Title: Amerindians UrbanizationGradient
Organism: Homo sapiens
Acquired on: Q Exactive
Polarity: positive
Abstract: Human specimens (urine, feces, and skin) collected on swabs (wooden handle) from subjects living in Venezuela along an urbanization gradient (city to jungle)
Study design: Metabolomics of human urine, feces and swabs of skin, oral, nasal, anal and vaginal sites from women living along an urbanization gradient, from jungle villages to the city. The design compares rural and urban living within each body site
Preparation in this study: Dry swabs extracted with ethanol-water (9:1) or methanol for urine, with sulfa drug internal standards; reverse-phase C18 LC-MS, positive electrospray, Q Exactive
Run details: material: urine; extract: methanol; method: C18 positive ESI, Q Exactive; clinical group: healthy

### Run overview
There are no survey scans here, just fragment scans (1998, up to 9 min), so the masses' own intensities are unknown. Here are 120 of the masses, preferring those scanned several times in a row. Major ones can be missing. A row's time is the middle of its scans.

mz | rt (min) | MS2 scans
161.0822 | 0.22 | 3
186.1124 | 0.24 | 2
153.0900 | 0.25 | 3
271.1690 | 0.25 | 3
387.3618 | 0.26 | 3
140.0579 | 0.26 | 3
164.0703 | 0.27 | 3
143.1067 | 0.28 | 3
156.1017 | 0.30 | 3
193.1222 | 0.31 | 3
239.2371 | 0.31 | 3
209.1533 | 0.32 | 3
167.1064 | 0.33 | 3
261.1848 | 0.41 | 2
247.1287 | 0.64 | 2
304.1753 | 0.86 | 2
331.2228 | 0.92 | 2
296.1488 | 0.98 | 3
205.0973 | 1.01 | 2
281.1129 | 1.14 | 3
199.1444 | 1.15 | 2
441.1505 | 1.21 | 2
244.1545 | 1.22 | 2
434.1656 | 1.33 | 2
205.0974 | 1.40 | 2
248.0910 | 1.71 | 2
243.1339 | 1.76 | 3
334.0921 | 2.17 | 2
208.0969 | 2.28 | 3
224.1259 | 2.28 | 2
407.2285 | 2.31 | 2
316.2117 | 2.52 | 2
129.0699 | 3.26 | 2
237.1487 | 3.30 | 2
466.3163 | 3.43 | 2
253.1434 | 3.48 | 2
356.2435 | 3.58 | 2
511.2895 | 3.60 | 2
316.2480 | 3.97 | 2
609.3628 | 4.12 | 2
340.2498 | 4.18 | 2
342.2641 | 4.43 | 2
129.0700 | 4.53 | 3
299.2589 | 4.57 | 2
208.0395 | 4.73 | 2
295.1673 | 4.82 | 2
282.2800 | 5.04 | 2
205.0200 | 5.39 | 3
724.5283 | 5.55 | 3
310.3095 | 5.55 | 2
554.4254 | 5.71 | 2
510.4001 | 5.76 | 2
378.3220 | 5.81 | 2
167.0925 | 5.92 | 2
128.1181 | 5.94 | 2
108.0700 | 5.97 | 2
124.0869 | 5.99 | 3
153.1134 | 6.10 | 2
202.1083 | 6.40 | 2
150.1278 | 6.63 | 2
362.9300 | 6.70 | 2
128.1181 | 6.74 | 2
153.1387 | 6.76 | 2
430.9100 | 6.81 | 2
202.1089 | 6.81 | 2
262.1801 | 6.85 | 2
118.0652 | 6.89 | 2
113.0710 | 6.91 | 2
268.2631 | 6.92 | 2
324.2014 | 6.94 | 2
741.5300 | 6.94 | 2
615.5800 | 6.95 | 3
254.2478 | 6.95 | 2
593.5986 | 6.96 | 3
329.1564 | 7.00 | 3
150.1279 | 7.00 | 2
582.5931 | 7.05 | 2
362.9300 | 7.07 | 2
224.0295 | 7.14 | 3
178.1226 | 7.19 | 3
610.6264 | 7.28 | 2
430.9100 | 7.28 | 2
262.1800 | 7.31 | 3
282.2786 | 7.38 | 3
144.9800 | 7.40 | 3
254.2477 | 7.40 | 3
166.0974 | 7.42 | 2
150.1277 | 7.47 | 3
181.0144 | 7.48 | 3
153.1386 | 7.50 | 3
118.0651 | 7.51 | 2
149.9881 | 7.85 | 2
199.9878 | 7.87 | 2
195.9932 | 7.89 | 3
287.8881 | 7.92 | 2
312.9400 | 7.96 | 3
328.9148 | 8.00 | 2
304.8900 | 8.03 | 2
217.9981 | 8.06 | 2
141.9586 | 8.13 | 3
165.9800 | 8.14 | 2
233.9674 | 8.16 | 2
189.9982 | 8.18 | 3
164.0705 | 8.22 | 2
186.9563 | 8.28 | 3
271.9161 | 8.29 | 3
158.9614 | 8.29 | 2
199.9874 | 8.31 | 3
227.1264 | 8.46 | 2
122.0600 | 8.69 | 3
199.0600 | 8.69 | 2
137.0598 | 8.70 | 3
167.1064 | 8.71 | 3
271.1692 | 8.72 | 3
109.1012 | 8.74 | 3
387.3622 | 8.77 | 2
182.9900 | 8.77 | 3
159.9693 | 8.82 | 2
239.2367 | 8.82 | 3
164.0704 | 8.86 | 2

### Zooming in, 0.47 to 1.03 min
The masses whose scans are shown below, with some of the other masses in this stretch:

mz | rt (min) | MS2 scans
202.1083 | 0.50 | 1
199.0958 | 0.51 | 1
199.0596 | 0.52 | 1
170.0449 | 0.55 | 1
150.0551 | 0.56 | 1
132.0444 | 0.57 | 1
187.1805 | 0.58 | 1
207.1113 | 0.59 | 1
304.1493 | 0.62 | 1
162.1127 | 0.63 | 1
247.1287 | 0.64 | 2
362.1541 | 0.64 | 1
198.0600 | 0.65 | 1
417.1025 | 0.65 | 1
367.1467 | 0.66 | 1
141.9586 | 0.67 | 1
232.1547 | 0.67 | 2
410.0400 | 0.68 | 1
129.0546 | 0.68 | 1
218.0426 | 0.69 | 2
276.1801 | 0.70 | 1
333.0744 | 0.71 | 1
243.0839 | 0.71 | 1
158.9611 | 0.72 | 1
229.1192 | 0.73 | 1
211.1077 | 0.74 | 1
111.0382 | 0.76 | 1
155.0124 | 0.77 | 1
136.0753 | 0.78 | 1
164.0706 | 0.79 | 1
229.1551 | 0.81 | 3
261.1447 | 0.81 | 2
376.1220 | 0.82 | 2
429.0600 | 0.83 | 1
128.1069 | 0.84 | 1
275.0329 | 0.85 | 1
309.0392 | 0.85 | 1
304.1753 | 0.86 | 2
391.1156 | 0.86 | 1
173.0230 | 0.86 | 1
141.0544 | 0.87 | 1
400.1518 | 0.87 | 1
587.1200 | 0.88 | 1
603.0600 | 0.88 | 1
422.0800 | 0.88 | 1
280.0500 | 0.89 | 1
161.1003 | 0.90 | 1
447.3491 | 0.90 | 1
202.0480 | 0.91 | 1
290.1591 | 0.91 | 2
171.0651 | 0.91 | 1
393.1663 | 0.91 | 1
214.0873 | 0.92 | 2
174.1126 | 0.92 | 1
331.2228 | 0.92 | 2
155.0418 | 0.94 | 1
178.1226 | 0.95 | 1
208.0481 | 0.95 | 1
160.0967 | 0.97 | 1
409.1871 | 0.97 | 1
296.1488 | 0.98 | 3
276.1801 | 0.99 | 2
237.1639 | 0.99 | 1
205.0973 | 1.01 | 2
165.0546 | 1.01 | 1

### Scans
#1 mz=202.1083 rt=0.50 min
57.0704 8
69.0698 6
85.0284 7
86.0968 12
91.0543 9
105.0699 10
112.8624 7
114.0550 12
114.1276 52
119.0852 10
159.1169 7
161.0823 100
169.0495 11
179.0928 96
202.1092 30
Composition C10H12N5+; not identified further. This scan alone may not settle the call. Much of the strong signal is not assigned to this ion.

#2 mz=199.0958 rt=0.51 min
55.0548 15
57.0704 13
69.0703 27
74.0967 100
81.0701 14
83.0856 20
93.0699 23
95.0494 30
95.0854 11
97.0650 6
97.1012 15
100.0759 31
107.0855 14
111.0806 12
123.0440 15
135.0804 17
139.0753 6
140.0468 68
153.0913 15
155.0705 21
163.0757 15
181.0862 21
Likely formula C10H14O4 ([M+H]+, ion C10H15O4+). Estimated probability 0.92.
Peaks:
m/z 55.0548 C4H7+ (loss of C6H8O4)
m/z 57.0704 C4H9+ (loss of C6H6O4)
m/z 69.0703 C5H9+ (loss of C5H6O4)
m/z 81.0701 C6H9+ (loss of C4H6O4)
m/z 83.0856 C6H11+ (loss of C4H4O4)
m/z 93.0699 C7H9+ (loss of C3H6O4)
m/z 95.0494 C6H7O+ (loss of C4H8O3)
m/z 95.0854 C7H11+ (loss of C3H4O4)
m/z 97.0650 C6H9O+ (loss of C4H6O3)
m/z 97.1012 C7H13+ (loss of C3H2O4)
m/z 107.0855 C8H11+ (loss of C2H4O4)
m/z 111.0806 C7H11O+ (loss of C3H4O3)
m/z 123.0440 C7H7O2+ (loss of C3H8O2)
m/z 135.0804 C9H11O+ (loss of CH2O2 + H2O)
m/z 139.0753 C8H11O2+ (loss of C2H4O2)
m/z 140.0468 C7H8O3+•
m/z 153.0913 C9H13O2+ (loss of CH2O2)
m/z 155.0705 C8H11O3+ (loss of C2H4O)
m/z 163.0757 C10H11O2+ (loss of 2 H2O)
m/z 181.0862 C10H13O3+ (loss of H2O)

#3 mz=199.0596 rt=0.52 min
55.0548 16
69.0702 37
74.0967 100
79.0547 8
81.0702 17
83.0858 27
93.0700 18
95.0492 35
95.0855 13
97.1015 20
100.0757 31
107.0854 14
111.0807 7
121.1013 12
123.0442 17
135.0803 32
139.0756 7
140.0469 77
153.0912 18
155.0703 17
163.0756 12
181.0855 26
Likely formula C9H10O5 ([M+H]+, ion C9H11O5+). Estimated probability 0.99. Likely class: Benzene and substituted derivatives.
Ranked candidates for C9H10O5 [M+H]+:
Syringic acid, COc1cc(C(=O)O)cc(OC)c1O 23%
3-Hydroxy-4,5-dimethoxybenzoic acid, COc1cc(C(=O)O)cc(O)c1OC 16%
none of these 61%
Peaks:
m/z 55.0548 C4H7+ (loss of C5H4O5)
m/z 69.0702 C5H9+ (loss of C4H2O5)
m/z 79.0547 C6H7+ (loss of C3H4O5)
m/z 81.0702 C6H9+ (loss of C3H2O5)
m/z 83.0858 C6H11+ (loss of C3O5)
m/z 93.0700 C7H9+ (loss of C2H2O5)
m/z 95.0492 C6H7O+ (loss of C3H4O4)
m/z 111.0807 C7H11O+ (loss of C2O4)
m/z 123.0442 C7H7O2+ (loss of C2H4O3)
m/z 140.0469 C7H8O3+•
m/z 155.0703 C8H11O3+ (loss of CO2)

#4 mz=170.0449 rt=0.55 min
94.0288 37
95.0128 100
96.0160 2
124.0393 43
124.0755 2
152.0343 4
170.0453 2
[M+H]+ of C7H7NO4, probably N-(2-furoyl)glycine, O=C(O)CNC(=O)c1ccco1. Estimated probability 0.81. Likely class: Carboxylic acids and derivatives.
Ranked candidates for C7H7NO4 [M+H]+:
N-(2-furoyl)glycine, O=C(O)CNC(=O)c1ccco1 81%
none of these 19%
Peaks:
m/z 94.0288 C5H4NO+ (loss of C2H4O3)
m/z 95.0128 C5H3O2+ (*C(=O)c1ccco1)
m/z 124.0393 C6H6NO2+ (loss of CH2O2)
m/z 152.0343 C7H6NO3+ (loss of H2O)
m/z 170.0453 precursor

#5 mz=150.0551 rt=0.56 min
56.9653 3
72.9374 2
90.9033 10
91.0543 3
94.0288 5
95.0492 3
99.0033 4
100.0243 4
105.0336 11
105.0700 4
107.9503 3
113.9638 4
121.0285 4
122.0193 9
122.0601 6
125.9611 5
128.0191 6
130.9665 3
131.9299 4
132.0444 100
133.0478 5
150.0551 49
Likely formula C8H7NO2 ([M+H]+, ion C8H8NO2+). Estimated probability 0.82.
Peaks:
m/z 94.0288 C5H4NO+ (loss of C3H4O)
m/z 105.0336 C7H5O+ (loss of CH3NO)
m/z 121.0285 C7H5O2+ (loss of CH3N)
m/z 122.0601 C7H8NO+ (loss of CO)
m/z 132.0444 C8H6NO+ (loss of H2O)
m/z 150.0551 precursor

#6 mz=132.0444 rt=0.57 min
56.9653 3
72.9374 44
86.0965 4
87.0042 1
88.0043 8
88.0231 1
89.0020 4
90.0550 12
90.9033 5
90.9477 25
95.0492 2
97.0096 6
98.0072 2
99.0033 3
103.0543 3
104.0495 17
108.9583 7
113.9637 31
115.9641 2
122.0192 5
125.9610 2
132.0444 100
Elutes with scan 5, and together they fit one molecule, C8H7NO2, as [M+H]+ there and [M+H-H2O]+ here. That would make the ion C8H6NO+.

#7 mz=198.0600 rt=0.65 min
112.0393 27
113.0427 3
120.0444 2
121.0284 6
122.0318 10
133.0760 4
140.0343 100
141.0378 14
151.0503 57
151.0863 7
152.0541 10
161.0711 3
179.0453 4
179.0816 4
Likely formula C8H8N2O4 ([M+H]+, ion C8H9N2O4+). Estimated probability 0.87. Likely class: Carboxylic acids and derivatives. The selected precursor is its M+1 isotope peak.

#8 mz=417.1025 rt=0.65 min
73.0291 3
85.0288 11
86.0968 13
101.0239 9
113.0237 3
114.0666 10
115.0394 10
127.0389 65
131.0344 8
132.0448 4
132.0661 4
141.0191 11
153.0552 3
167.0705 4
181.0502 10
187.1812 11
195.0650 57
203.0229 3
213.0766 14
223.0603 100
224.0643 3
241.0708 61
Mass differences fit C6H8O6 to 241.0708. Fragments with one fitting formula: 141.0191 C6H5O4+, 115.0394 C5H7O3+, 101.0239 C4H5O3+, 86.0968 C5H12N+, 85.0288 C4H5O2+. Formula candidates: C14H23N2NaO9P+, score 0.12. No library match.

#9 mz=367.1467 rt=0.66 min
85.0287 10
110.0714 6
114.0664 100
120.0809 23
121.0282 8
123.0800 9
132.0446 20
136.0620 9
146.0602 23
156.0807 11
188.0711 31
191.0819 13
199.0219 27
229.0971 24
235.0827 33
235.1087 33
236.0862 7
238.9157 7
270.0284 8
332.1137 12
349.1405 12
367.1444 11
Best ion formula, uncertain: C15H24N2NaO7+. Another ion of the same compound would help confirm this. Estimated probability 0.52.
Peaks:
m/z 85.0287 C4H5O2+
m/z 120.0809 C8H10N+
m/z 121.0282 C7H5O2+
m/z 123.0800 C8H11O+
m/z 132.0446 C8H6NO+
m/z 146.0602 C9H8NO+
m/z 156.0807 C11H10N+
m/z 188.0711 C11H10NO2+
m/z 191.0819 C10H11N2O2+
m/z 199.0219 C6H8NaO6+ (loss of C9H16N2O)
m/z 229.0971 C13H13N2O2+
m/z 235.0827 C10H14NNaO4+•
m/z 235.1087 C12H15N2O3+
m/z 367.1444 precursor

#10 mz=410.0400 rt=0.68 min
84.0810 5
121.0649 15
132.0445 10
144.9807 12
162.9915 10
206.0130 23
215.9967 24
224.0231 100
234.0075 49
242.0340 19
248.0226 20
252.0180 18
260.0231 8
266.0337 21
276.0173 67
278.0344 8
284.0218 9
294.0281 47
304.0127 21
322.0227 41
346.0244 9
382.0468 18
Likely metal adduct ion. Estimated probability 0.64.

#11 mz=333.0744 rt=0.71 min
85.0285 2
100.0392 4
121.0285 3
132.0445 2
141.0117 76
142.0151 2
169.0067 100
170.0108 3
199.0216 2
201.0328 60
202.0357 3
[M+H]+ of C12H16N2O7S, probably COC(=O)Cc1cn(C2OC(CO)C(O)C2O)c(=S)[nH]c1=O. Estimated probability 0.74. Likely class: Pyrimidine nucleosides.
Ranked candidates:
COC(=O)Cc1cn(C2OC(CO)C(O)C2O)c(=S)[nH]c1=O as [M+H]+ 74%
COC(=O)CSc1[nH]c(=O)cc[n+]1C1OC(CO)C(O)C1O as [M+H]+ 4%
none of these 22%
Peaks:
m/z 141.0117 C5H5N2OS+ (loss of C7H12O6)
m/z 169.0067 C6H5N2O2S+ (loss of C6H12O5)
m/z 201.0328 C7H9N2O3S+ (*n1cc(CC(=O)OC)c(=O)[nH]c1=S)

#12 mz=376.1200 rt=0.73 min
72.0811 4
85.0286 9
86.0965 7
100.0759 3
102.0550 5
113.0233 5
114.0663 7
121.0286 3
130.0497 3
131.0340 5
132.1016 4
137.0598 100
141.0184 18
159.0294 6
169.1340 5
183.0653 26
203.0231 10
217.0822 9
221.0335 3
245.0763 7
Fragments with one fitting formula: 114.0663 C4H8N3O+, 102.0550 C4H8NO2+, 86.0965 C5H12N+, 85.0286 C4H5O2+. Formula: undetermined. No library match.

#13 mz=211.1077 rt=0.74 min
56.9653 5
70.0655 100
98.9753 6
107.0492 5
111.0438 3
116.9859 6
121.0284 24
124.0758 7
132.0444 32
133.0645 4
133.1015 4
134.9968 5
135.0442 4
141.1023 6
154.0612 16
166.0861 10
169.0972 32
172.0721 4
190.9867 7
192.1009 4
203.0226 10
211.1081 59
Likely formula C10H14N2O3 ([M+H]+, ion C10H15N2O3+). Estimated probability 0.75.
Peaks:
m/z 70.0655 C4H8N+ (loss of C6H7NO3)
m/z 107.0492 C7H7O+ (loss of C3H8N2O2)
m/z 121.0284 C7H5O2+ (loss of C3H10N2O)
m/z 124.0758 C7H10NO+ (loss of C3H5NO2)
m/z 132.0444 C8H6NO+
m/z 133.0645 C9H9O+ (loss of CH6N2O2)
m/z 135.0442 C8H7O2+ (loss of C2H8N2O)
m/z 141.1023 C7H13N2O+ (loss of C3H2O2)
m/z 166.0861 C9H12NO2+ (loss of CH3NO)
m/z 169.0972 C8H13N2O2+ (loss of C2H2O)
m/z 211.1081 precursor

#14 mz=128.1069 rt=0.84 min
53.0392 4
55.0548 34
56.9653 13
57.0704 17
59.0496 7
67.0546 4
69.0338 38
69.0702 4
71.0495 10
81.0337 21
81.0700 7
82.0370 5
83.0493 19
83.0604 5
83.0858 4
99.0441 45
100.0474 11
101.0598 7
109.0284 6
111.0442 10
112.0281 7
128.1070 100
Composition C7H14NO+; not identified further. Estimated probability 0.99.
Peaks:
m/z 53.0392 C4H5+ (loss of C3H9NO)
m/z 55.0548 C4H7+ (loss of C3H7NO)
m/z 57.0704 C4H9+ (loss of C3H5NO)
m/z 59.0496 C3H7O+ (loss of C4H7N)
m/z 67.0546 C5H7+ (loss of C2H7NO)
m/z 69.0338 C4H5O+ (loss of C3H9N)
m/z 69.0702 C5H9+ (loss of C2H5NO)
m/z 71.0495 C4H7O+ (loss of C3H7N)
m/z 81.0700 C6H9+ (loss of CH5NO)
m/z 83.0493 C5H7O+ (loss of C2H7N)
m/z 83.0858 C6H11+ (loss of CH3NO)
m/z 128.1070 precursor

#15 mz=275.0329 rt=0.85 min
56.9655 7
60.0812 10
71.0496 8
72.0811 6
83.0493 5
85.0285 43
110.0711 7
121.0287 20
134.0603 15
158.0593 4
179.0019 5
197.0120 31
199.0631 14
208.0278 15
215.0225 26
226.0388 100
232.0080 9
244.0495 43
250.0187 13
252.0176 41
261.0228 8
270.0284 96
Fragments with one fitting formula: 85.0285 C4H5O2+, 83.0493 C5H7O+, 72.0811 C4H10N+, 71.0496 C4H7O+, 60.0812 C3H10N+. Commonly read as 85.0285 (the acylcarnitine marker), though other structures fit. Formula: undetermined. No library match.

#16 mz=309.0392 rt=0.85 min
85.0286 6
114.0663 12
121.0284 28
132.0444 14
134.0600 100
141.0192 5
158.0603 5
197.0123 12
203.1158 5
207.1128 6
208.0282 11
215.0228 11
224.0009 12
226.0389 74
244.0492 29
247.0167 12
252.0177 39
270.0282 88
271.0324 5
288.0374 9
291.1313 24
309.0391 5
Likely metal adduct ion. Estimated probability 0.51.

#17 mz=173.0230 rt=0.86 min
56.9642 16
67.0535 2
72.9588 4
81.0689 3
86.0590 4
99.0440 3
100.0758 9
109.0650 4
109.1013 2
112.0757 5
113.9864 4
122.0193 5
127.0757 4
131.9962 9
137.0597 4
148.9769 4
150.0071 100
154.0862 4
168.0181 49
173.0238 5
Best ion formula, uncertain: C10H5O3+. May be an in-source fragment. Much of the strong signal is not assigned to this ion.

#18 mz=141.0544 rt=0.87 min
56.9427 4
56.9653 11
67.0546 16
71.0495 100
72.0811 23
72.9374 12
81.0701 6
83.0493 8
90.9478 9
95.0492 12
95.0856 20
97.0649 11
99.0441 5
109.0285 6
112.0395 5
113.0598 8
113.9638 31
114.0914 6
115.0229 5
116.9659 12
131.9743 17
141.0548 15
Likely formula C7H8O3 ([M+H]+, ion C7H9O3+). Estimated probability 0.73.
Peaks:
m/z 67.0546 C5H7+ (loss of C2H2O3)
m/z 71.0495 C4H7O+ (loss of C3H2O2)
m/z 83.0493 C5H7O+ (loss of C2H2O2)
m/z 95.0492 C6H7O+ (loss of CH2O2)
m/z 97.0649 C6H9O+ (loss of CO2)
m/z 99.0441 C5H7O2+ (loss of C2H2O)
m/z 109.0285 C6H5O2+ (loss of CH4O)
m/z 113.0598 C6H9O2+ (loss of CO)
m/z 141.0548 precursor

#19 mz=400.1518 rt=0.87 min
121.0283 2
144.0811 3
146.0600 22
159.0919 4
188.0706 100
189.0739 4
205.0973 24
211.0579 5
Formula candidates: C20H22N3O6+, score 0.10. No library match.

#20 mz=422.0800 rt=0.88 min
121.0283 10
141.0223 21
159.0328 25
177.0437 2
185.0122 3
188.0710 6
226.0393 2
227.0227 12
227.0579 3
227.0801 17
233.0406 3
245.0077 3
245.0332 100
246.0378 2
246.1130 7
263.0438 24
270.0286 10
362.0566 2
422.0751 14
Formula candidates: C17H22NNaO6PS+, score 0.20. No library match.

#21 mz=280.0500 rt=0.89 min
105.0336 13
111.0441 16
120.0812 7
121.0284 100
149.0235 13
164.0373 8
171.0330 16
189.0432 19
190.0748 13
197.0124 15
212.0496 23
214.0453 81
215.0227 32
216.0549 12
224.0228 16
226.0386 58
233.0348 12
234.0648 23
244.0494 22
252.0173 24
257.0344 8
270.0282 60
Fragments with one fitting formula: 120.0812 C8H10N+, 111.0441 C6H7O2+. Formula: undetermined. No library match.

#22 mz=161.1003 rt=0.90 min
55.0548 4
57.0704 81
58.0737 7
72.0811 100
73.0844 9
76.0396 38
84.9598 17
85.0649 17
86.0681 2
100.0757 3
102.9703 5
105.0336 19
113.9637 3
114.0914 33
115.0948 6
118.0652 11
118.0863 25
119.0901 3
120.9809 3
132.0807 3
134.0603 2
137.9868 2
Likely formula C7H13NO3 ([M+H]+, ion C7H14NO3+). Estimated probability 0.92. Likely class: Carboxylic acids and derivatives. The selected precursor is its M+1 isotope peak.

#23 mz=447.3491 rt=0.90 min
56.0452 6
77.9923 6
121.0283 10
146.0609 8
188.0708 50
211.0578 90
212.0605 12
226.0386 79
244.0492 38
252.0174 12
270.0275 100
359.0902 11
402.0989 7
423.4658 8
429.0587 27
Best ion formula, uncertain: C28H47O4+. This scan alone may not settle the call. Much of the strong signal is not assigned to this ion.

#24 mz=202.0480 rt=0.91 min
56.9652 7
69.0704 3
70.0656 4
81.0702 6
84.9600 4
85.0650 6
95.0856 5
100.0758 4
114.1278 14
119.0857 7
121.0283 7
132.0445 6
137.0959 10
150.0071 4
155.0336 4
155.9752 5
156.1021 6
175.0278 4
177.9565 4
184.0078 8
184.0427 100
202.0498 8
Formula: undetermined. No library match.

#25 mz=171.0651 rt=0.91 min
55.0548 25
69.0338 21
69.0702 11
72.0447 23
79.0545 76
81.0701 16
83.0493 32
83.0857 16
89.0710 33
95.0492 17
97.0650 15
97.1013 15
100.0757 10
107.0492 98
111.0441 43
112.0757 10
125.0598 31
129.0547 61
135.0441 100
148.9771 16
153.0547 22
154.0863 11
Tentatively 3,4-dihydroxyphenylglycol, OCC(O)c1ccc(O)c(O)c1 (C8H10O4, [M+H]+). Estimated probability 0.62.
Ranked candidates for C8H10O4 [M+H]+:
3,4-dihydroxyphenylglycol, OCC(O)c1ccc(O)c(O)c1 62%
1,6-Dihydroxy-4-methylcyclohexa-2,4-diene-1-carboxylic acid, CC1=CC(O)C(O)(C(=O)O)C=C1 8%
1,6-dihydroxy-2-methylcyclohexa-2,4-dienecarboxylic acid, CC1=CC=CC(O)C1(O)C(=O)O 4%
none of these 26%
Peaks:
m/z 55.0548 C4H7+ (loss of C4H4O4)
m/z 69.0338 C4H5O+ (loss of C4H6O3)
m/z 69.0702 C5H9+ (loss of C3H2O4)
m/z 79.0545 C6H7+ (loss of C2H4O4)
m/z 81.0701 C6H9+ (loss of C2H2O4)
m/z 83.0493 C5H7O+ (loss of C3H4O3)
m/z 83.0857 C6H11+ (loss of C2O4)
m/z 95.0492 C6H7O+ (loss of C2H4O3)
m/z 97.0650 C6H9O+ (loss of C2H2O3)
m/z 107.0492 C7H7O+ (loss of CH2O2 + H2O)
m/z 111.0441 C6H7O2+ (loss of C2H4O2)
m/z 125.0598 C7H9O2+ (loss of CH2O2)
m/z 129.0547 C6H9O3+ (loss of C2H2O)
m/z 135.0441 C8H7O2+ (loss of 2 H2O)
m/z 153.0547 C8H9O3+ (loss of H2O)

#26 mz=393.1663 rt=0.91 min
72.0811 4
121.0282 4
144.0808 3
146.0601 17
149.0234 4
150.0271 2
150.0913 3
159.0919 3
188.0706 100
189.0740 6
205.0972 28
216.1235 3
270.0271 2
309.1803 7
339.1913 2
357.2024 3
Formula candidates: C19H25N2O7+, score 0.23. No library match.

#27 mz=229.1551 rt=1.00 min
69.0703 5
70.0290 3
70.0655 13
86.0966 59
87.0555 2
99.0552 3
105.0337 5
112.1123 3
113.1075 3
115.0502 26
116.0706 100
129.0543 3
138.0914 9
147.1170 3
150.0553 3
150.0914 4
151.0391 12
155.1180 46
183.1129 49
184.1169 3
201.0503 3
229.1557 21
Likely formula C11H20N2O3 ([M+H]+, ion C11H21N2O3+). Estimated probability 0.89. Likely class: Carboxylic acids and derivatives.
Peaks:
m/z 69.0703 C5H9+ (loss of C6H12N2O3)
m/z 70.0655 C4H8N+ (loss of C7H13NO3)
m/z 86.0966 C5H12N+ (loss of C6H9NO3)
m/z 105.0337 C7H5O+
m/z 115.0502 C4H7N2O2+ (loss of C7H14O)
m/z 116.0706 C5H10NO2+ (loss of C6H11NO)
m/z 138.0914 C8H12NO+ (loss of C3H9NO2)
m/z 155.1180 C8H15N2O+ (loss of C3H6O2)
m/z 183.1129 C9H15N2O2+ (loss of C2H6O)
m/z 229.1557 precursor

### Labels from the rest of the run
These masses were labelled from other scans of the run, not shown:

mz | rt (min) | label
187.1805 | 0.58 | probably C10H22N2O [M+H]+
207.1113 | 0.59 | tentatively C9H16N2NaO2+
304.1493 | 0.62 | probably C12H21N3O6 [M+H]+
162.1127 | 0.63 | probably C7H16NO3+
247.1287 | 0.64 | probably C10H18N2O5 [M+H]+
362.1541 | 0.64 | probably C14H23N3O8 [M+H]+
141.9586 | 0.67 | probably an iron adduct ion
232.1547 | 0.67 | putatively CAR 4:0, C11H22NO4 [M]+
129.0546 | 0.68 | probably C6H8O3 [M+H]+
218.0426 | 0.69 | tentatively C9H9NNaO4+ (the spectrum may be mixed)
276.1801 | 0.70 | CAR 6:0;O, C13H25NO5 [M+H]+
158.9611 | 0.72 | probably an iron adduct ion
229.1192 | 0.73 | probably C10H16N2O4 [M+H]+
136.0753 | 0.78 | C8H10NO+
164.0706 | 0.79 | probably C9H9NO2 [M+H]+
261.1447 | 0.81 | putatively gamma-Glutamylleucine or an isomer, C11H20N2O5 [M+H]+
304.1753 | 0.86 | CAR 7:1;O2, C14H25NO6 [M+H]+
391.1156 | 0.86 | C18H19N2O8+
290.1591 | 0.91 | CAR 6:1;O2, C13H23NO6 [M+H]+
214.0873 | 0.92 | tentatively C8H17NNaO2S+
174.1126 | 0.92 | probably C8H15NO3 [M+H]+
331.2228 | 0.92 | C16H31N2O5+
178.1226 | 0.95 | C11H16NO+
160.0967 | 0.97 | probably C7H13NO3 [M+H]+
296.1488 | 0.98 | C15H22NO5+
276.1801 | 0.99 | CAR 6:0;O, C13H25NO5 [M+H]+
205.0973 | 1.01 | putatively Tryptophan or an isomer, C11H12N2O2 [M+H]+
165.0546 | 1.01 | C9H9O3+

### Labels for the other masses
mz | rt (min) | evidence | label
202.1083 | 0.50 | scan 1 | probably C10H12N5+ (the spectrum may be mixed)
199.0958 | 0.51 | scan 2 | probably C10H14O4 [M+H]+
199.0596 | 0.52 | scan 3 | probably C9H10O5 [M+H]+
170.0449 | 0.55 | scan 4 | likely N-(2-furoyl)glycine, C7H7NO4 [M+H]+
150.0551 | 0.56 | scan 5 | probably C8H7NO2 [M+H]+
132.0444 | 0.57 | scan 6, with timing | probably [M+H-H2O]+ of the molecule that gives 150.0551 (C8H7NO2)
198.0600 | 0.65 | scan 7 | perhaps an isotope peak of C8H9N2O4+
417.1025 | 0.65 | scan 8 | no label
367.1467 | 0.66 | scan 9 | tentatively C15H24N2NaO7+
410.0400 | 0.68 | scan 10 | probably a metal adduct ion
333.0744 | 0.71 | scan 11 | likely COC(=O)Cc1cn(C2OC(CO)C(O)C2O)c(=S)[nH]c1=O, C12H16N2O7S [M+H]+
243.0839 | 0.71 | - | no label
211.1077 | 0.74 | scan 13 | probably C10H14N2O3 [M+H]+
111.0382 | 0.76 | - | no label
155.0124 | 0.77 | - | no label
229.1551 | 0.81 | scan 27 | probably C11H20N2O3 [M+H]+
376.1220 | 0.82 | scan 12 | no label
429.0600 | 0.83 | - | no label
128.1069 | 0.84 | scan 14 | C7H14NO+
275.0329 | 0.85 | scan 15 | no label
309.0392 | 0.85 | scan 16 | probably a metal adduct ion
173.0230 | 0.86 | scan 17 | tentatively C10H5O3+ (the spectrum may be mixed)
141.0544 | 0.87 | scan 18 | probably C7H8O3 [M+H]+
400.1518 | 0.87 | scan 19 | no label
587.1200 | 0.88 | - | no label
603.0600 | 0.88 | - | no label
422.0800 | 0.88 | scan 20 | no label
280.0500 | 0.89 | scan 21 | no label
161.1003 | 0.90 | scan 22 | perhaps an isotope peak of C7H14NO3+
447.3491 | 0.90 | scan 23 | tentatively C28H47O4+ (the spectrum may be mixed)
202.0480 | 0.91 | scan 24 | no label
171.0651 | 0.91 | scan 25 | tentatively 3,4-dihydroxyphenylglycol, C8H10O4 [M+H]+
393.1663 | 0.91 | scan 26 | no label
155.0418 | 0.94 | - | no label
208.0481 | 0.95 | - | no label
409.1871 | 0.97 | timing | probably [2M+H]+ of the molecule that gives 205.0973 (putatively Tryptophan or an isomer)
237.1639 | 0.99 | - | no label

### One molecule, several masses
- At 0.56 min, 2 masses probably come from one molecule, C8H7NO2: 150.0551 [M+H]+ and 132.0444 [M+H-H2O]+.
- At 1.01 min, 2 masses probably come from one molecule, putatively Tryptophan or an isomer (C11H12N2O2): 205.0973 [M+H]+ and 409.1871 [2M+H]+.